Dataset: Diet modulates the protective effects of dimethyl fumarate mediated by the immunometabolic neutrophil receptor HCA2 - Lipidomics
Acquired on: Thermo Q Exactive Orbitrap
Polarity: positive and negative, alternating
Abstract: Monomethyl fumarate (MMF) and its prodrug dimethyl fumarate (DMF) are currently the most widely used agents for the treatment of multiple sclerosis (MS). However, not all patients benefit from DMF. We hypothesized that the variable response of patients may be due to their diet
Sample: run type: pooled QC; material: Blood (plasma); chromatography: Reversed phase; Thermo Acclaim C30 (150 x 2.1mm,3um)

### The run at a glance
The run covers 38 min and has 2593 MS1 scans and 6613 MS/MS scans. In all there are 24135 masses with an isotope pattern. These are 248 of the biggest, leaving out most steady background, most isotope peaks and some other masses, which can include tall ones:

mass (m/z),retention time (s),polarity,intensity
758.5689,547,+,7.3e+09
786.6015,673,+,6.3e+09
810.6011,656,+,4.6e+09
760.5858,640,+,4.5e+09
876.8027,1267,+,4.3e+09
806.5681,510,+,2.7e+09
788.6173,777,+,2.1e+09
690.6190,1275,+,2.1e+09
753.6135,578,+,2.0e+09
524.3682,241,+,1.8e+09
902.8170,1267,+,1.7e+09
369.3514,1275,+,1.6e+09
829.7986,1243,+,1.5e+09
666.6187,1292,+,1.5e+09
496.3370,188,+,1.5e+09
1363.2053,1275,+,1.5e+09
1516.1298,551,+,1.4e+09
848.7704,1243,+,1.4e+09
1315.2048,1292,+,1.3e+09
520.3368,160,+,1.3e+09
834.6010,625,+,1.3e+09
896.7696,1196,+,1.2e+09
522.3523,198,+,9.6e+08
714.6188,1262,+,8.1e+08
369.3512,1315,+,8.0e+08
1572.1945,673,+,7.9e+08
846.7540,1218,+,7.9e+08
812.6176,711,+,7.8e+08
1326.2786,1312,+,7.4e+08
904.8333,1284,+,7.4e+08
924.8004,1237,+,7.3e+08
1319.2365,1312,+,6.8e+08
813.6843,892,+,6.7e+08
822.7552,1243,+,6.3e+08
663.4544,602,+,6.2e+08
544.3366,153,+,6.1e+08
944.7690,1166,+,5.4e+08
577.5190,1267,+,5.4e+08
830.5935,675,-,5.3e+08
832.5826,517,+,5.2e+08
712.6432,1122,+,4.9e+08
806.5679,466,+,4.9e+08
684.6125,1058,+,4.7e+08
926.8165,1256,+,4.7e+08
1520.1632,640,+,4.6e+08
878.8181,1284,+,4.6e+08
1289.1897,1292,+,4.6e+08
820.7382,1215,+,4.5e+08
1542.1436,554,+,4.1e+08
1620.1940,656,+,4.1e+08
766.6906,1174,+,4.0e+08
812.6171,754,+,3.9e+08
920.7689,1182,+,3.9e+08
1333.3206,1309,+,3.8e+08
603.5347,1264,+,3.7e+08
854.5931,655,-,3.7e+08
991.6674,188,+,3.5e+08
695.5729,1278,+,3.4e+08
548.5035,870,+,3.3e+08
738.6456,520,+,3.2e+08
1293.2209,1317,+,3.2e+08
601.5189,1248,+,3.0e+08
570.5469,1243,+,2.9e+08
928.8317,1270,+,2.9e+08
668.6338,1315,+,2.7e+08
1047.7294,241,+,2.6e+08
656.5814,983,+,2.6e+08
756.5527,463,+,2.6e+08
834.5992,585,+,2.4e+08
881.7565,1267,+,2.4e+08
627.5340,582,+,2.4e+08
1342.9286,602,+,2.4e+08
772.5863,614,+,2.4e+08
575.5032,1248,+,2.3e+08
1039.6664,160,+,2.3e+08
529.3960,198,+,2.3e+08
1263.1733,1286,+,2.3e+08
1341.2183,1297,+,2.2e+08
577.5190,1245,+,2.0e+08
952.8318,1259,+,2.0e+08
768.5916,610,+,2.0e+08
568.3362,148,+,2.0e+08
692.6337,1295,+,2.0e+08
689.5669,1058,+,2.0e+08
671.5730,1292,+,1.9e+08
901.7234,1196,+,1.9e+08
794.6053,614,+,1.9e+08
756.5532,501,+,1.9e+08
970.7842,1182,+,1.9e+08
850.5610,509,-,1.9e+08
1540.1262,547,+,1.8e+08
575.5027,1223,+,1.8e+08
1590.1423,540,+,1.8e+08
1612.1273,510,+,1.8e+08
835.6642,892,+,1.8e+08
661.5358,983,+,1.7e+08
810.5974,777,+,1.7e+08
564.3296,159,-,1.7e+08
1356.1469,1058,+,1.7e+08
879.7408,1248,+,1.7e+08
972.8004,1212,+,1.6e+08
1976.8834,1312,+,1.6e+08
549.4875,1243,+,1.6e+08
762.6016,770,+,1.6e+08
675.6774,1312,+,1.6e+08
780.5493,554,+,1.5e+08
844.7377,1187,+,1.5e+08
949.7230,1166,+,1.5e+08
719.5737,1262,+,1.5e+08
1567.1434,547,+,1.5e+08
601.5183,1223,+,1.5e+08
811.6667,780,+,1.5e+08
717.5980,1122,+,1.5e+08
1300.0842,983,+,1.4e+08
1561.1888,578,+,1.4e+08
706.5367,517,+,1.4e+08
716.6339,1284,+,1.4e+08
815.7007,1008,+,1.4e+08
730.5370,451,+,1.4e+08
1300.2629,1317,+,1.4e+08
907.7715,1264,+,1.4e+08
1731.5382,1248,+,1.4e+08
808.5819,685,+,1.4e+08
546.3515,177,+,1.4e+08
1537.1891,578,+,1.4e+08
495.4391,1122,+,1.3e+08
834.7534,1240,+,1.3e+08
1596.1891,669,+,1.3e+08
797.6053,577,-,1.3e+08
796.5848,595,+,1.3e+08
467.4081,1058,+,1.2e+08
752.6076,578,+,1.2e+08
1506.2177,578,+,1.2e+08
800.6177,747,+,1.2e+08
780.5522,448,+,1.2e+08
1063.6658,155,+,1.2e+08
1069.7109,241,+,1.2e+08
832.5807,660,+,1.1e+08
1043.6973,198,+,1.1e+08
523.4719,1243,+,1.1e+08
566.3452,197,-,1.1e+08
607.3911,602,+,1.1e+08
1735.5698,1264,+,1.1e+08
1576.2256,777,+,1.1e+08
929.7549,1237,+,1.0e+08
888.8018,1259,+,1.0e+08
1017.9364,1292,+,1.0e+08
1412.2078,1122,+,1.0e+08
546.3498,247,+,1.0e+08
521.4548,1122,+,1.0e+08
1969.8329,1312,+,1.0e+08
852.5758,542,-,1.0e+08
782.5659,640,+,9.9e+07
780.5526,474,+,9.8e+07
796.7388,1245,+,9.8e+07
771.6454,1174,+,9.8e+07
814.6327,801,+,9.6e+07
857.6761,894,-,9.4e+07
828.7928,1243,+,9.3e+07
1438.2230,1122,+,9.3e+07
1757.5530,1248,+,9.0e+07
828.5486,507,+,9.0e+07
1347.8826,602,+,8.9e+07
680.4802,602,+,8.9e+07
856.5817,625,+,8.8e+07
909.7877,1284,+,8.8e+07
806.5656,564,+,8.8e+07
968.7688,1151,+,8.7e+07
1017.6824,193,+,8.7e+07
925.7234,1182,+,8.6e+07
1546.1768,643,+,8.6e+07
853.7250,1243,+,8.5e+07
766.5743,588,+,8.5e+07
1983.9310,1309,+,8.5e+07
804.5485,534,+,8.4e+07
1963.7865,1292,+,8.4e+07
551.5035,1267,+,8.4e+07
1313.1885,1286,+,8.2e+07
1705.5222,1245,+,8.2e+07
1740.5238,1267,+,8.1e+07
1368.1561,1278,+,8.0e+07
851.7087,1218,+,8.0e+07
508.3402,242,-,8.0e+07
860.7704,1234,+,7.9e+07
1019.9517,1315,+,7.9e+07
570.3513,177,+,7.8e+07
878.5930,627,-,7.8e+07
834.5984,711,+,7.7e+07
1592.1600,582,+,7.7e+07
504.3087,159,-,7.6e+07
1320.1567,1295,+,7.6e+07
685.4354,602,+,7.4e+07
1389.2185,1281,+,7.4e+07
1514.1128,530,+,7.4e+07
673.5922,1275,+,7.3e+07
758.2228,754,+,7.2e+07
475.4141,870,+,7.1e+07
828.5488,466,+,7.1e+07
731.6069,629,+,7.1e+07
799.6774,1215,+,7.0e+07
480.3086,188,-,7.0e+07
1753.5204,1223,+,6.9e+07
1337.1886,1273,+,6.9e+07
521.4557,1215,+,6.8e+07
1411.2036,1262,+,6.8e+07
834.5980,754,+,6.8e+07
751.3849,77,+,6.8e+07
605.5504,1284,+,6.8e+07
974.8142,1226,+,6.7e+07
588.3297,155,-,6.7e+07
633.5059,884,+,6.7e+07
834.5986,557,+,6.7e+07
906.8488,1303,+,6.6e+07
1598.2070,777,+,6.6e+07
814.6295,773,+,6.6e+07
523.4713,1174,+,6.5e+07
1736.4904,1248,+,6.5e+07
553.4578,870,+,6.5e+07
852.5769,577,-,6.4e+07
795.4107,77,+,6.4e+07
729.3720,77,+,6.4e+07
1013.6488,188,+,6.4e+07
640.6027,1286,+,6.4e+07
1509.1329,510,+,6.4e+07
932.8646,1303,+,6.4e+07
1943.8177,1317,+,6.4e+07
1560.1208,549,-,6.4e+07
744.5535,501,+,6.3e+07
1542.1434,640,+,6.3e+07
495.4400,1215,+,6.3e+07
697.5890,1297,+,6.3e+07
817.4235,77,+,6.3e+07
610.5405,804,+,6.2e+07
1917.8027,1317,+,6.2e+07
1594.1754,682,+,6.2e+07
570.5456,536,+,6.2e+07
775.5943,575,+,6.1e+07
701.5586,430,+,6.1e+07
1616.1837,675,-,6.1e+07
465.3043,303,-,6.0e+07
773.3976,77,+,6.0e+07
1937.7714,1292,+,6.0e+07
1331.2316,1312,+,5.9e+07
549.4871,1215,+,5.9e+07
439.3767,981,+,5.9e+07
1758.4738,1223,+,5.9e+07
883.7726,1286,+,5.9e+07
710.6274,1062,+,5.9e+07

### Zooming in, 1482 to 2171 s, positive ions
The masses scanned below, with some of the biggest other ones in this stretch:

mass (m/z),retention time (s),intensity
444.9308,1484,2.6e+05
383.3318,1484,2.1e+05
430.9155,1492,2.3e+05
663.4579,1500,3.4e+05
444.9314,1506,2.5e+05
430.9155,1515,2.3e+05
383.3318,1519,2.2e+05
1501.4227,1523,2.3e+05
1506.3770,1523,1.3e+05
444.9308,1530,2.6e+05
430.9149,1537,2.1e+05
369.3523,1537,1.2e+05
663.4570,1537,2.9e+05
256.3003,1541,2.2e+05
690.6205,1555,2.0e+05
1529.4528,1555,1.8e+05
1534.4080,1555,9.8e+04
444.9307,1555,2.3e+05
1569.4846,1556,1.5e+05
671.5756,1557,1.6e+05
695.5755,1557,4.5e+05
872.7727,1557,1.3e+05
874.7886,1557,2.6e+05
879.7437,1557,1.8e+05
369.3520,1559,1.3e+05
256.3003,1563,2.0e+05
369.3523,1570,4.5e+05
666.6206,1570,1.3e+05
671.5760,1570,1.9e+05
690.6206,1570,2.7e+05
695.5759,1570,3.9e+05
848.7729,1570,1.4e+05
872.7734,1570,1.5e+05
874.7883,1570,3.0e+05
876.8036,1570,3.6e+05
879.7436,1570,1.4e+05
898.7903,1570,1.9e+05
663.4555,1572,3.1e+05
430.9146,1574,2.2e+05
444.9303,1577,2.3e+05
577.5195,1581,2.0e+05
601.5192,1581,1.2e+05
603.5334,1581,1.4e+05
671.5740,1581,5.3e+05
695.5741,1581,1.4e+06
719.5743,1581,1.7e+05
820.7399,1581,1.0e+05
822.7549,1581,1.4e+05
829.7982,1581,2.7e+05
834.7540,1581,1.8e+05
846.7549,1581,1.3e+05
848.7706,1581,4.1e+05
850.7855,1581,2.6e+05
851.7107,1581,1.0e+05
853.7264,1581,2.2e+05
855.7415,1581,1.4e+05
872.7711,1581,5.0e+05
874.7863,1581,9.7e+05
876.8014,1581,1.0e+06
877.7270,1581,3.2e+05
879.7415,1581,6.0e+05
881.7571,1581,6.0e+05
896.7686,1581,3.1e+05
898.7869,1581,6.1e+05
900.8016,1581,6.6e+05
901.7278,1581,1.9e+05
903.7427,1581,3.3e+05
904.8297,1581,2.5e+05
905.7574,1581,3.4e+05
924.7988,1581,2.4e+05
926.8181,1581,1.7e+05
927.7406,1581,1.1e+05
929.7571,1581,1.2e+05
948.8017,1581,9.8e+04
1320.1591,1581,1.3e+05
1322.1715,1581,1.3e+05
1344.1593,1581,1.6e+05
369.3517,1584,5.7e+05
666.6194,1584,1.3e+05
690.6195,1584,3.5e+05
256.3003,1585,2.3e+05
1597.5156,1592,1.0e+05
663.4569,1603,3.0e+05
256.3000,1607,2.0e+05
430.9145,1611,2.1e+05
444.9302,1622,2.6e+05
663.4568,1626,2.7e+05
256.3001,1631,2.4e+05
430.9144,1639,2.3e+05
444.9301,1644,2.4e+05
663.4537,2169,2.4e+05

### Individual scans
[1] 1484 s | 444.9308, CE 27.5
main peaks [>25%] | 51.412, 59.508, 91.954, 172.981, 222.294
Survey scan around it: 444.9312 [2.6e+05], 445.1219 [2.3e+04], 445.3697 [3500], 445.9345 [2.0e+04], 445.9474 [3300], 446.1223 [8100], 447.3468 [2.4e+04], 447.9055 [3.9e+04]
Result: Likely inorganic or metal-containing ion. (p = 0.80)

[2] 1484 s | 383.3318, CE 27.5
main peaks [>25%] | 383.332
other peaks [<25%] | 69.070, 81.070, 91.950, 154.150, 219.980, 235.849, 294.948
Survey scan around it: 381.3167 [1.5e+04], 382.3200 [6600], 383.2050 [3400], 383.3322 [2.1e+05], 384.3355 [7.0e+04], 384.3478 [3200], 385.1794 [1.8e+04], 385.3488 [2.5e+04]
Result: Ion formula C27H43O+; adduct and structure open. This scan alone may not settle the call.

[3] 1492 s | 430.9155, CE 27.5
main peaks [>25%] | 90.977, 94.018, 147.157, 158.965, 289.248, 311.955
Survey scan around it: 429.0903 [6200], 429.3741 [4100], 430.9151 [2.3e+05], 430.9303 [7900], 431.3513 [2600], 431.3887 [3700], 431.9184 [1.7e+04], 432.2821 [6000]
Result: Likely salt cluster ion. This scan alone may not settle the call. (p = 0.92)

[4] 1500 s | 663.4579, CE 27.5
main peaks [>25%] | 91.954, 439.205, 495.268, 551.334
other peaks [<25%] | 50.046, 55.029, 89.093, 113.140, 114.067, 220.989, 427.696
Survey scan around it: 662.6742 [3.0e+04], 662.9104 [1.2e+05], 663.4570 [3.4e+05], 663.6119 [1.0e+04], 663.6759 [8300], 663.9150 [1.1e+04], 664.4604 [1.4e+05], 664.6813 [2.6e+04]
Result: [M+H]+ of C42H63O4P; probably Tris(2,4-di-tert-butylphenyl)phosphate, CC(C)(C)c1ccc(OP(=O)(Oc2ccc(C(C)(C)C)cc2C(C)(C)C)Oc2ccc(C(C)(C)C)cc2C(C)(C)C)c(C(C)(C)C)c1 or a near isomer. (p = 0.84).
Assigned peaks: 439.205 = C26H32O4P+; 495.268 = C30H40O4P+ loss of C12H24; 551.334 = C34H48O4P+ loss of C8H16
Possible structures for C42H63O4P [M+H]+ (probability): Tris(2,4-di-tert-butylphenyl)phosphate, CC(C)(C)c1ccc(OP(=O)(Oc2ccc(C(C)(C)C)cc2C(C)(C)C)Oc2ccc(C(C)(C)C)cc2C(C)(C)C)c(C(C)(C)C)c1: 37%; tris(3,5-ditert-butylphenyl) phosphate, CC(C)(C)c1cc(OP(=O)(Oc2cc(C(C)(C)C)cc(C(C)(C)C)c2)Oc2cc(C(C)(C)C)cc(C(C)(C)C)c2)cc(C(C)(C)C)c1: 4%; not listed: 59%

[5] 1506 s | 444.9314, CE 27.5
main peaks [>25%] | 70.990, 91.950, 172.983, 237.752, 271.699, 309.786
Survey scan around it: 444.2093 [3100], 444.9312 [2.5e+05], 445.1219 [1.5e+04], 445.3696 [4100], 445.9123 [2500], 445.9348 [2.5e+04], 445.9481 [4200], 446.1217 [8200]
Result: Likely inorganic or metal-containing ion. (p = 0.65)

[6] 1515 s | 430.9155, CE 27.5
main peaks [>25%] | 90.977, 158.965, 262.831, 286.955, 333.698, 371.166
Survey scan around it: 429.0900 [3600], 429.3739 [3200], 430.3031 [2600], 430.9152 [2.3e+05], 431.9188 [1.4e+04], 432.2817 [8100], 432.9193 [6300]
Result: Likely salt cluster ion. (p = 0.65)

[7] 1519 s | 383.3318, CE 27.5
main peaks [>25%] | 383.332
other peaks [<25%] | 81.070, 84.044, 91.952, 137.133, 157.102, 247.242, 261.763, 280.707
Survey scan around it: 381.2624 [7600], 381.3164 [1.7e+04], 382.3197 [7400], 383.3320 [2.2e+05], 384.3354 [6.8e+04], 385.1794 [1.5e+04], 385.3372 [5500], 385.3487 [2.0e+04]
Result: Ion formula C27H43O+; adduct and structure open. This scan alone may not settle the call. (p = 0.94).
Assigned peaks: 81.070 = C6H9+; 137.133 = C10H17+; 157.102 = C12H13+; 247.242 = C18H31+ loss of C9H12O; 383.332 = precursor
Possible structures (probability): 7-Oxocholesterol, CC(C)CCCC(C)C1CCC2C3C(=O)C=C4CC(O)CCC4(C)C3CCC12C as [M+H-H2O]+: 29%; CC(C)CCCC(C)C1CCC2C3=CC=C4CC(O)CCC4(C)C3=CCC21C as [M+H]+: 5%; 20,22-dihydroxycholesterol, CC(C)CCC(O)C(C)(O)C1CCC2C3CC=C4CC(O)CCC4(C)C3CCC21C as [M+H-2H2O]+: 4%; not listed: 62%

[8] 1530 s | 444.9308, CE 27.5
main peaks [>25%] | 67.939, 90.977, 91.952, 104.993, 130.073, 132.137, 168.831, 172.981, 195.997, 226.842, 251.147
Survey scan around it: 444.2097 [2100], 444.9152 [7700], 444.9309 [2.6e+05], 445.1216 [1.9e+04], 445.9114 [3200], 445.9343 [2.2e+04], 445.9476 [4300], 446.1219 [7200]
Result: Likely inorganic or metal-containing ion. This scan alone may not settle the call. (p = 0.78)

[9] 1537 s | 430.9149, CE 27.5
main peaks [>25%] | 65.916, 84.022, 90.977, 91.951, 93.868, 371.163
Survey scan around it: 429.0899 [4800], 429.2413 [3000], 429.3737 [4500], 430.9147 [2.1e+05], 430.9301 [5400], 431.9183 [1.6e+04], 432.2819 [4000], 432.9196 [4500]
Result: Likely salt cluster ion. (p = 0.80)

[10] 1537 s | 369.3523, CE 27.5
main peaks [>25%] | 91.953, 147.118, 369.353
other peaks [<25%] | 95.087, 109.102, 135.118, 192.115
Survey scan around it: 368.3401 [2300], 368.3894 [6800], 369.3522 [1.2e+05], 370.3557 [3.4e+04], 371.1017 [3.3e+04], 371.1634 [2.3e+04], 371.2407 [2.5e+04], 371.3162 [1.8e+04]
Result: Ion formula C27H45+; adduct and structure open. This scan alone may not settle the call. (p = 0.92).
Assigned peaks: 95.087 = C7H11+; 109.102 = C8H13+; 135.118 = C10H15+; 147.118 = C11H15+; 369.353 = precursor

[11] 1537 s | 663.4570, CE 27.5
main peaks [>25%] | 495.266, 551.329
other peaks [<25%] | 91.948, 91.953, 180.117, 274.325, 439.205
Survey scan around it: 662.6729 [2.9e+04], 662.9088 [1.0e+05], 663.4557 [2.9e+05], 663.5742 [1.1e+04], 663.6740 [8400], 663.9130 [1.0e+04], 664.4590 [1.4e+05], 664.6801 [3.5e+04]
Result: [M+H]+ of C42H63O4P; probably Tris(2,4-di-tert-butylphenyl)phosphate, CC(C)(C)c1ccc(OP(=O)(Oc2ccc(C(C)(C)C)cc2C(C)(C)C)Oc2ccc(C(C)(C)C)cc2C(C)(C)C)c(C(C)(C)C)c1 or a near isomer. (p = 0.85).
Assigned peaks: 439.205 = C26H32O4P+; 495.266 = C30H40O4P+ loss of C12H24; 551.329 = C34H48O4P+ loss of C8H16
Possible structures for C42H63O4P [M+H]+ (probability): Tris(2,4-di-tert-butylphenyl)phosphate, CC(C)(C)c1ccc(OP(=O)(Oc2ccc(C(C)(C)C)cc2C(C)(C)C)Oc2ccc(C(C)(C)C)cc2C(C)(C)C)c(C(C)(C)C)c1: 38%; tris(3,5-ditert-butylphenyl) phosphate, CC(C)(C)c1cc(OP(=O)(Oc2cc(C(C)(C)C)cc(C(C)(C)C)c2)Oc2cc(C(C)(C)C)cc(C(C)(C)C)c2)cc(C(C)(C)C)c1: 4%; not listed: 58%

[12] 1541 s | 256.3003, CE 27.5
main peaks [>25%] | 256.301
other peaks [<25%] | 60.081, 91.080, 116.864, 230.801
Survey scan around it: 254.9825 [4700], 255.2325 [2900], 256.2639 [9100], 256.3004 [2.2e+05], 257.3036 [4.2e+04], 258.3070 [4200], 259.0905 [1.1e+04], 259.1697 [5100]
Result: Ion formula C17H38N+; adduct and structure open.

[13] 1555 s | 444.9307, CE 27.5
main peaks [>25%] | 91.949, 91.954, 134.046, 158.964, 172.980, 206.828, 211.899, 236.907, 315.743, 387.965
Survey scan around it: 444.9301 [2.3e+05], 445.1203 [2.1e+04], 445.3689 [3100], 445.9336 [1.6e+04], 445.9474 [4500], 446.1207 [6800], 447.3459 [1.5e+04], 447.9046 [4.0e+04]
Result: Likely inorganic or metal-containing ion. (p = 0.65)

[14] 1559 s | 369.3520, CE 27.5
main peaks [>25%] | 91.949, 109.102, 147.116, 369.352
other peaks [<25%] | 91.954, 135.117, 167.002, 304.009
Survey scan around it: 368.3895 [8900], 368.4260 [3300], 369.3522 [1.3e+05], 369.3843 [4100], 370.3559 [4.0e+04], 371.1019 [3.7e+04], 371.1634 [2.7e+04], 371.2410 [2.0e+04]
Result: Ion formula C27H45+; adduct and structure open. This scan alone may not settle the call.

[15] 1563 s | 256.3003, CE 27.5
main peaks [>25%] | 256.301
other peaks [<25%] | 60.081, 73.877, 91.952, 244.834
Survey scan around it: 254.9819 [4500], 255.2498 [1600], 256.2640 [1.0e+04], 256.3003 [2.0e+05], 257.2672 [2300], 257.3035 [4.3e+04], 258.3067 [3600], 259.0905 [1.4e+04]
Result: Ion formula C17H38N+; adduct and structure open.

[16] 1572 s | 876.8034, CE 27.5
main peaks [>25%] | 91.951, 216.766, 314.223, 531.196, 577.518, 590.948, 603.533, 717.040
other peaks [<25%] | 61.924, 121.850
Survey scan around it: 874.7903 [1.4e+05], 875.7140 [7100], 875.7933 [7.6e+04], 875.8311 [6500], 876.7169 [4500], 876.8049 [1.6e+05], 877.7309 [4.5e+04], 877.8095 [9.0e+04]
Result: Level 3: TG 52:2 | C55H102O6 | [M+NH4]+.
Assigned peaks: 577.518 = C37H69O4+; 603.533 = C39H71O4+

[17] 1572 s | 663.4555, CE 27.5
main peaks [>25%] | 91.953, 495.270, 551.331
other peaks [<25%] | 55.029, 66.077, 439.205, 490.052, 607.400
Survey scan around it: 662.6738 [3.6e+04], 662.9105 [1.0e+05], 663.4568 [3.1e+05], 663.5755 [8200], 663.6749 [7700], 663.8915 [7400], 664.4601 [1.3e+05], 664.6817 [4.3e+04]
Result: [M+H]+ of C42H63O4P; probably Tris(2,4-di-tert-butylphenyl)phosphate, CC(C)(C)c1ccc(OP(=O)(Oc2ccc(C(C)(C)C)cc2C(C)(C)C)Oc2ccc(C(C)(C)C)cc2C(C)(C)C)c(C(C)(C)C)c1 or a near isomer. (p = 0.73).
Assigned peaks: 439.205 = C26H32O4P+; 495.270 = C30H40O4P+ loss of C12H24; 551.331 = C34H48O4P+ loss of C8H16
Possible structures for C42H63O4P [M+H]+ (probability): Tris(2,4-di-tert-butylphenyl)phosphate, CC(C)(C)c1ccc(OP(=O)(Oc2ccc(C(C)(C)C)cc2C(C)(C)C)Oc2ccc(C(C)(C)C)cc2C(C)(C)C)c(C(C)(C)C)c1: 39%; tris(3,5-ditert-butylphenyl) phosphate, CC(C)(C)c1cc(OP(=O)(Oc2cc(C(C)(C)C)cc(C(C)(C)C)c2)Oc2cc(C(C)(C)C)cc(C(C)(C)C)c2)cc(C(C)(C)C)c1: 4%; not listed: 57%

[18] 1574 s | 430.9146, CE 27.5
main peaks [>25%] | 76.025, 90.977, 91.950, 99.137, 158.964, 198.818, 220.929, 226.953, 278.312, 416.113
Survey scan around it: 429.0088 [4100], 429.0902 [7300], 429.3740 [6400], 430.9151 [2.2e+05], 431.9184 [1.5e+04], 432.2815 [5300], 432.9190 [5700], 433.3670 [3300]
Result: Likely salt cluster ion. (p = 0.80)

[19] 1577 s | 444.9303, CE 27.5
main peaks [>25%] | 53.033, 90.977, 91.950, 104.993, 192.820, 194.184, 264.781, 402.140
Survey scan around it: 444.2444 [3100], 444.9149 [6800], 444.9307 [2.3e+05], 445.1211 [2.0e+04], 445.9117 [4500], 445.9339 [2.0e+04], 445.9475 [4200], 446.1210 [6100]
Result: Likely inorganic or metal-containing ion. This scan alone may not settle the call. (p = 0.78)

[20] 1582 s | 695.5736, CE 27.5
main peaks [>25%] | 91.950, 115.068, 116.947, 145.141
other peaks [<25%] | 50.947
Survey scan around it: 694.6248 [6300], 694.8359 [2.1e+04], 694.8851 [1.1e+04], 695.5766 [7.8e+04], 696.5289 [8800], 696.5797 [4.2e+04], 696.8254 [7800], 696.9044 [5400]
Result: Likely inorganic or metal-containing ion. (p = 0.65)

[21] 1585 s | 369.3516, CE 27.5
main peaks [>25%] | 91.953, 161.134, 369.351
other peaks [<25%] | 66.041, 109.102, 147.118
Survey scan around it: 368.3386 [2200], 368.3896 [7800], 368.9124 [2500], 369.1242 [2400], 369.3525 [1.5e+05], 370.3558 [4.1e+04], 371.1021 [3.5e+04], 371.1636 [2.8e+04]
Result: Ion formula C27H45+; adduct and structure open. This scan alone may not settle the call. (p = 0.97).
Assigned peaks: 109.102 = C8H13+; 147.118 = C11H15+; 161.134 = C12H17+; 369.351 = precursor
Possible structures (probability): Cholesterol, CC(C)CCCC(C)C1CCC2C3CC=C4CC(O)CCC4(C)C3CCC12C as [M+H-H2O]+: 24%; CC(C)CCCC(C)C1CCC2C3CCC4CC(O)CC(O)C4(C)C3CCC12C as [M+H-2H2O]+: 7%; 5-beta-cholestan-3-beta,6-beta-diol, CC(C)CCCC(C)C1CCC2C3CC(O)C4CC(O)CCC4(C)C3CCC12C as [M+H-2H2O]+: 6%; 5alpha-Hydroxycholesterol, CC(C)CCCC(C)C1CCC2C3CCC4(O)CC(O)CCC4(C)C3CCC12C as [M+H-2H2O]+: 5%; CC(C)CCCC(C)C1CCC2C3CC(O)C45CC4CCC5(C)C3CCC12C as [M+H-H2O]+: 4%; not listed: 54%

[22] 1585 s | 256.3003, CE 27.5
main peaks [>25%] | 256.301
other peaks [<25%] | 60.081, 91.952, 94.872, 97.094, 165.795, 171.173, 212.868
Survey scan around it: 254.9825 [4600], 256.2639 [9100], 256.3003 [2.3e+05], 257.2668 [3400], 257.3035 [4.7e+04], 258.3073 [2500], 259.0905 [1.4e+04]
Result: Tentative composition C17H38N+.

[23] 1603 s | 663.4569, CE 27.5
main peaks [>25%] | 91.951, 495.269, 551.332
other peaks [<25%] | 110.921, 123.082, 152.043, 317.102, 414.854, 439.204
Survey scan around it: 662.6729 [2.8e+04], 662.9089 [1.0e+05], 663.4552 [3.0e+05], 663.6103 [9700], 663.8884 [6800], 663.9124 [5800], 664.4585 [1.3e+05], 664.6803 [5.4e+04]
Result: [M+H]+ of C42H63O4P; probably Tris(2,4-di-tert-butylphenyl)phosphate, CC(C)(C)c1ccc(OP(=O)(Oc2ccc(C(C)(C)C)cc2C(C)(C)C)Oc2ccc(C(C)(C)C)cc2C(C)(C)C)c(C(C)(C)C)c1 or a near isomer. (p = 0.85).
Assigned peaks: 123.082 = C8H11O+; 439.204 = C26H32O4P+; 495.269 = C30H40O4P+ loss of C12H24; 551.332 = C34H48O4P+ loss of C8H16
Possible structures for C42H63O4P [M+H]+ (probability): Tris(2,4-di-tert-butylphenyl)phosphate, CC(C)(C)c1ccc(OP(=O)(Oc2ccc(C(C)(C)C)cc2C(C)(C)C)Oc2ccc(C(C)(C)C)cc2C(C)(C)C)c(C(C)(C)C)c1: 37%; tris(3,5-ditert-butylphenyl) phosphate, CC(C)(C)c1cc(OP(=O)(Oc2cc(C(C)(C)C)cc(C(C)(C)C)c2)Oc2cc(C(C)(C)C)cc(C(C)(C)C)c2)cc(C(C)(C)C)c1: 4%; not listed: 59%

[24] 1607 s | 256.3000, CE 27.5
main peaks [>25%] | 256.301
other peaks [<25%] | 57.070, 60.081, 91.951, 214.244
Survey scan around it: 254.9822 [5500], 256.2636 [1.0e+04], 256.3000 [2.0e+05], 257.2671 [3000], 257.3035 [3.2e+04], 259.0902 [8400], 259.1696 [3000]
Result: Ion formula C17H38N+; adduct and structure open. (p = 1.00).
Assigned peaks: 57.070 = C4H9+ loss of C13H29N; 60.081 = C3H10N+ loss of C14H28; 256.301 = precursor
Possible structures for C17H38N [M]+ (probability): Trimethyltetradecylammonium, CCCCCCCCCCCCCC[N+](C)(C)C: 47%; not listed: 53%

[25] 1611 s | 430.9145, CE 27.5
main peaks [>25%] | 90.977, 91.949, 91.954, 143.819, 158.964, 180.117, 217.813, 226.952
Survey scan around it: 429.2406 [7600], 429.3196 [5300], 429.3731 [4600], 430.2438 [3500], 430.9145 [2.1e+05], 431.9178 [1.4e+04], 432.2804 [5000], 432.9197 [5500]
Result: Likely salt cluster ion. (p = 0.80)

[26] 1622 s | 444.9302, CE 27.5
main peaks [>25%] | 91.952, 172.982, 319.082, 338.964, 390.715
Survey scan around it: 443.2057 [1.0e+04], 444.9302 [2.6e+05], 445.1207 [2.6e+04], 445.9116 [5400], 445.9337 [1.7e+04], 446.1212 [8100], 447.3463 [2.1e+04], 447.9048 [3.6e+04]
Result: Likely inorganic or metal-containing ion. (p = 0.65)

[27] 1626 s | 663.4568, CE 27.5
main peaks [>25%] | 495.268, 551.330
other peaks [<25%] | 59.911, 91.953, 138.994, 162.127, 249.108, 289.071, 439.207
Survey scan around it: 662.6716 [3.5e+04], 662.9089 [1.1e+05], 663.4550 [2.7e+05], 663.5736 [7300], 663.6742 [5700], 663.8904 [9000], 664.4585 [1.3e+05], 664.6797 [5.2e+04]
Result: [M+H]+ of C42H63O4P; probably Tris(2,4-di-tert-butylphenyl)phosphate, CC(C)(C)c1ccc(OP(=O)(Oc2ccc(C(C)(C)C)cc2C(C)(C)C)Oc2ccc(C(C)(C)C)cc2C(C)(C)C)c(C(C)(C)C)c1 or a near isomer. (p = 0.85).
Assigned peaks: 439.207 = C26H32O4P+; 495.268 = C30H40O4P+ loss of C12H24; 551.330 = C34H48O4P+ loss of C8H16
Possible structures for C42H63O4P [M+H]+ (probability): Tris(2,4-di-tert-butylphenyl)phosphate, CC(C)(C)c1ccc(OP(=O)(Oc2ccc(C(C)(C)C)cc2C(C)(C)C)Oc2ccc(C(C)(C)C)cc2C(C)(C)C)c(C(C)(C)C)c1: 37%; tris(3,5-ditert-butylphenyl) phosphate, CC(C)(C)c1cc(OP(=O)(Oc2cc(C(C)(C)C)cc(C(C)(C)C)c2)Oc2cc(C(C)(C)C)cc(C(C)(C)C)c2)cc(C(C)(C)C)c1: 4%; not listed: 59%

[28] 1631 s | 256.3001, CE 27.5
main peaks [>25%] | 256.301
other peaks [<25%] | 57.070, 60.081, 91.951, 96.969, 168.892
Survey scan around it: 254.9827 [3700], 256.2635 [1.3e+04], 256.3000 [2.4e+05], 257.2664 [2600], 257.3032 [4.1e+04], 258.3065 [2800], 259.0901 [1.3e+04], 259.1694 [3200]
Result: [M]+ of C17H38N; a weak lead is Trimethyltetradecylammonium, CCCCCCCCCCCCCC[N+](C)(C)C or something close to it.

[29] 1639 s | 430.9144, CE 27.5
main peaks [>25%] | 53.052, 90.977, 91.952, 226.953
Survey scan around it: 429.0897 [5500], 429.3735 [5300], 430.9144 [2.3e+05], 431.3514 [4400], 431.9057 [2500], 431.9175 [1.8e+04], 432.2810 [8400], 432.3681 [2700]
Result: Likely salt cluster ion. (p = 0.65)

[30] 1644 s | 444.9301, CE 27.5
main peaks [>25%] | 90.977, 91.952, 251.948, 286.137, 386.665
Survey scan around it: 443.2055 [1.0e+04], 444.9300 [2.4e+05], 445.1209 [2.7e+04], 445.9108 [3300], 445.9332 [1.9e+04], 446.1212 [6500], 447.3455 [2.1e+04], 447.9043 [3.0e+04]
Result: Likely inorganic or metal-containing ion. (p = 0.65)

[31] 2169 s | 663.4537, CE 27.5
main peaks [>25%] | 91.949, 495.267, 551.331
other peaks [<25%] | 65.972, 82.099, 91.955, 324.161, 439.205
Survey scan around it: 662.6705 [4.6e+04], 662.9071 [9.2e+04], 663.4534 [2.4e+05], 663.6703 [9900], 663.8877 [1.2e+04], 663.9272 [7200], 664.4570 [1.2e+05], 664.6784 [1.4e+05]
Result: [M+H]+ of C42H63O4P; probably Tris(2,4-di-tert-butylphenyl)phosphate, CC(C)(C)c1ccc(OP(=O)(Oc2ccc(C(C)(C)C)cc2C(C)(C)C)Oc2ccc(C(C)(C)C)cc2C(C)(C)C)c(C(C)(C)C)c1 or a near isomer. (p = 0.82).
Assigned peaks: 439.205 = C26H32O4P+; 495.267 = C30H40O4P+ loss of C12H24; 551.331 = C34H48O4P+ loss of C8H16
Possible structures for C42H63O4P [M+H]+ (probability): Tris(2,4-di-tert-butylphenyl)phosphate, CC(C)(C)c1ccc(OP(=O)(Oc2ccc(C(C)(C)C)cc2C(C)(C)C)Oc2ccc(C(C)(C)C)cc2C(C)(C)C)c(C(C)(C)C)c1: 34%; tris(3,5-ditert-butylphenyl) phosphate, CC(C)(C)c1cc(OP(=O)(Oc2cc(C(C)(C)C)cc(C(C)(C)C)c2)Oc2cc(C(C)(C)C)cc(C(C)(C)C)c2)cc(C(C)(C)C)c1: 7%; not listed: 59%

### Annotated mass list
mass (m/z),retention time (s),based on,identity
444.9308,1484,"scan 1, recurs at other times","probably an inorganic or metal-containing ion (perhaps background, or a peak's tail)"
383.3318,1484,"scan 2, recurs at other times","probably C27H43O+ (perhaps background, or a peak's tail)"
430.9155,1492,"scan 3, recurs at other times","probably a salt cluster ion (perhaps background, or a peak's tail)"
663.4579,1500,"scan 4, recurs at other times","likely Tris(2,4-di-tert-butylphenyl)phosphate or an isomer, C42H63O4P [M+H]+, usually a lab contaminant (perhaps background, or a peak's tail)"
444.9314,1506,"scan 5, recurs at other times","probably an inorganic or metal-containing ion (perhaps background, or a peak's tail)"
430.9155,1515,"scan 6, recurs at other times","probably a salt cluster ion (perhaps background, or a peak's tail)"
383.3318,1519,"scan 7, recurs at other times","probably C27H43O+ (perhaps background, or a peak's tail)"
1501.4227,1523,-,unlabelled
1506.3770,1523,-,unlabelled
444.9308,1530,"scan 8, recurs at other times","probably an inorganic or metal-containing ion (perhaps background, or a peak's tail)"
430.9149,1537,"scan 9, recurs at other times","probably a salt cluster ion (perhaps background, or a peak's tail)"
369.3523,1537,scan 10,probably C27H45+
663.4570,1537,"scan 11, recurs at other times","likely Tris(2,4-di-tert-butylphenyl)phosphate or an isomer, C42H63O4P [M+H]+, usually a lab contaminant (perhaps background, or a peak's tail)"
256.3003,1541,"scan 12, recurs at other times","probably C17H38N+ (perhaps background, or a peak's tail)"
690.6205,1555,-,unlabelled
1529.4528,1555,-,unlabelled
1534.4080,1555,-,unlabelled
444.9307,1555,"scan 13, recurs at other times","probably an inorganic or metal-containing ion (perhaps background, or a peak's tail)"
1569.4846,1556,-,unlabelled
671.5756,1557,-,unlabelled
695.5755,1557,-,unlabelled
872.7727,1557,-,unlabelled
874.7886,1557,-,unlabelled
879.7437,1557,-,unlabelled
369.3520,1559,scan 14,probably C27H45+
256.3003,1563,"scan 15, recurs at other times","probably C17H38N+ (perhaps background, or a peak's tail)"
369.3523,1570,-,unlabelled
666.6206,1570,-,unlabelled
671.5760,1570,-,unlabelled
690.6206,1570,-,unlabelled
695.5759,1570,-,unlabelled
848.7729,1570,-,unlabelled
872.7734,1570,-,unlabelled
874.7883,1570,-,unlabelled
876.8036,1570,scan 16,"TG 52:2, C55H102O6 [M+NH4]+"
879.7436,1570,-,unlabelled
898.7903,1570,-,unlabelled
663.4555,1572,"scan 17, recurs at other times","likely Tris(2,4-di-tert-butylphenyl)phosphate or an isomer, C42H63O4P [M+H]+, usually a lab contaminant (perhaps background, or a peak's tail)"
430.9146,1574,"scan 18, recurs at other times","probably a salt cluster ion (perhaps background, or a peak's tail)"
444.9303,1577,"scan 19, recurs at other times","probably an inorganic or metal-containing ion (perhaps background, or a peak's tail)"
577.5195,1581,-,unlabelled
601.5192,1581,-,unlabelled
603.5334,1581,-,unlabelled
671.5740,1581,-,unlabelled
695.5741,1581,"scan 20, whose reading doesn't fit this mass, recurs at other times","unlabelled (perhaps background, or a peak's tail)"
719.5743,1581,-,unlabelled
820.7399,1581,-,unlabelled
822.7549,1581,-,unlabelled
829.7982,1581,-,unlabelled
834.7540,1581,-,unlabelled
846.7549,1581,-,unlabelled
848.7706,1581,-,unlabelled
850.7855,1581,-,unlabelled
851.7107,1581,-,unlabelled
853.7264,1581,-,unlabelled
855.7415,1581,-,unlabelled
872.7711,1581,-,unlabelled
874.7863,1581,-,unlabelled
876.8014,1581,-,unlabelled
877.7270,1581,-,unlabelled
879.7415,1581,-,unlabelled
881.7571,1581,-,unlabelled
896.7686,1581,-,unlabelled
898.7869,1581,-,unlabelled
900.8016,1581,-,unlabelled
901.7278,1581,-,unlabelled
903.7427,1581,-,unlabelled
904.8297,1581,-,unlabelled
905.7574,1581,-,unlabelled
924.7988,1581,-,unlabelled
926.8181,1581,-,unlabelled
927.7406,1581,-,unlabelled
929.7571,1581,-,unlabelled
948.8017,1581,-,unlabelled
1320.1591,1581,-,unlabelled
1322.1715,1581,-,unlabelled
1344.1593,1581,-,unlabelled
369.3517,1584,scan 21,probably C27H45+
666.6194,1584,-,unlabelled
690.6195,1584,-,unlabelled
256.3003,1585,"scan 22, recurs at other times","tentatively C17H38N+ (perhaps background, or a peak's tail)"
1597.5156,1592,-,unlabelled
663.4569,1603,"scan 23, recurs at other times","likely Tris(2,4-di-tert-butylphenyl)phosphate or an isomer, C42H63O4P [M+H]+, usually a lab contaminant (perhaps background, or a peak's tail)"
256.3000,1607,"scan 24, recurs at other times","C17H38N+ (perhaps background, or a peak's tail)"
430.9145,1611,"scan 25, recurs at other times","probably a salt cluster ion (perhaps background, or a peak's tail)"
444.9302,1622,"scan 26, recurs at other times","probably an inorganic or metal-containing ion (perhaps background, or a peak's tail)"
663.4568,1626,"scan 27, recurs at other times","likely Tris(2,4-di-tert-butylphenyl)phosphate or an isomer, C42H63O4P [M+H]+, usually a lab contaminant (perhaps background, or a peak's tail)"
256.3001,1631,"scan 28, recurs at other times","tentatively Trimethyltetradecylammonium or an isomer, C17H38N [M]+, usually a lab contaminant (perhaps background, or a peak's tail)"
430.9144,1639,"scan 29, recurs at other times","probably a salt cluster ion (perhaps background, or a peak's tail)"
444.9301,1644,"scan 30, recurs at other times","probably an inorganic or metal-containing ion (perhaps background, or a peak's tail)"
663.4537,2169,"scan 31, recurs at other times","likely Tris(2,4-di-tert-butylphenyl)phosphate or an isomer, C42H63O4P [M+H]+, usually a lab contaminant (perhaps background, or a peak's tail)"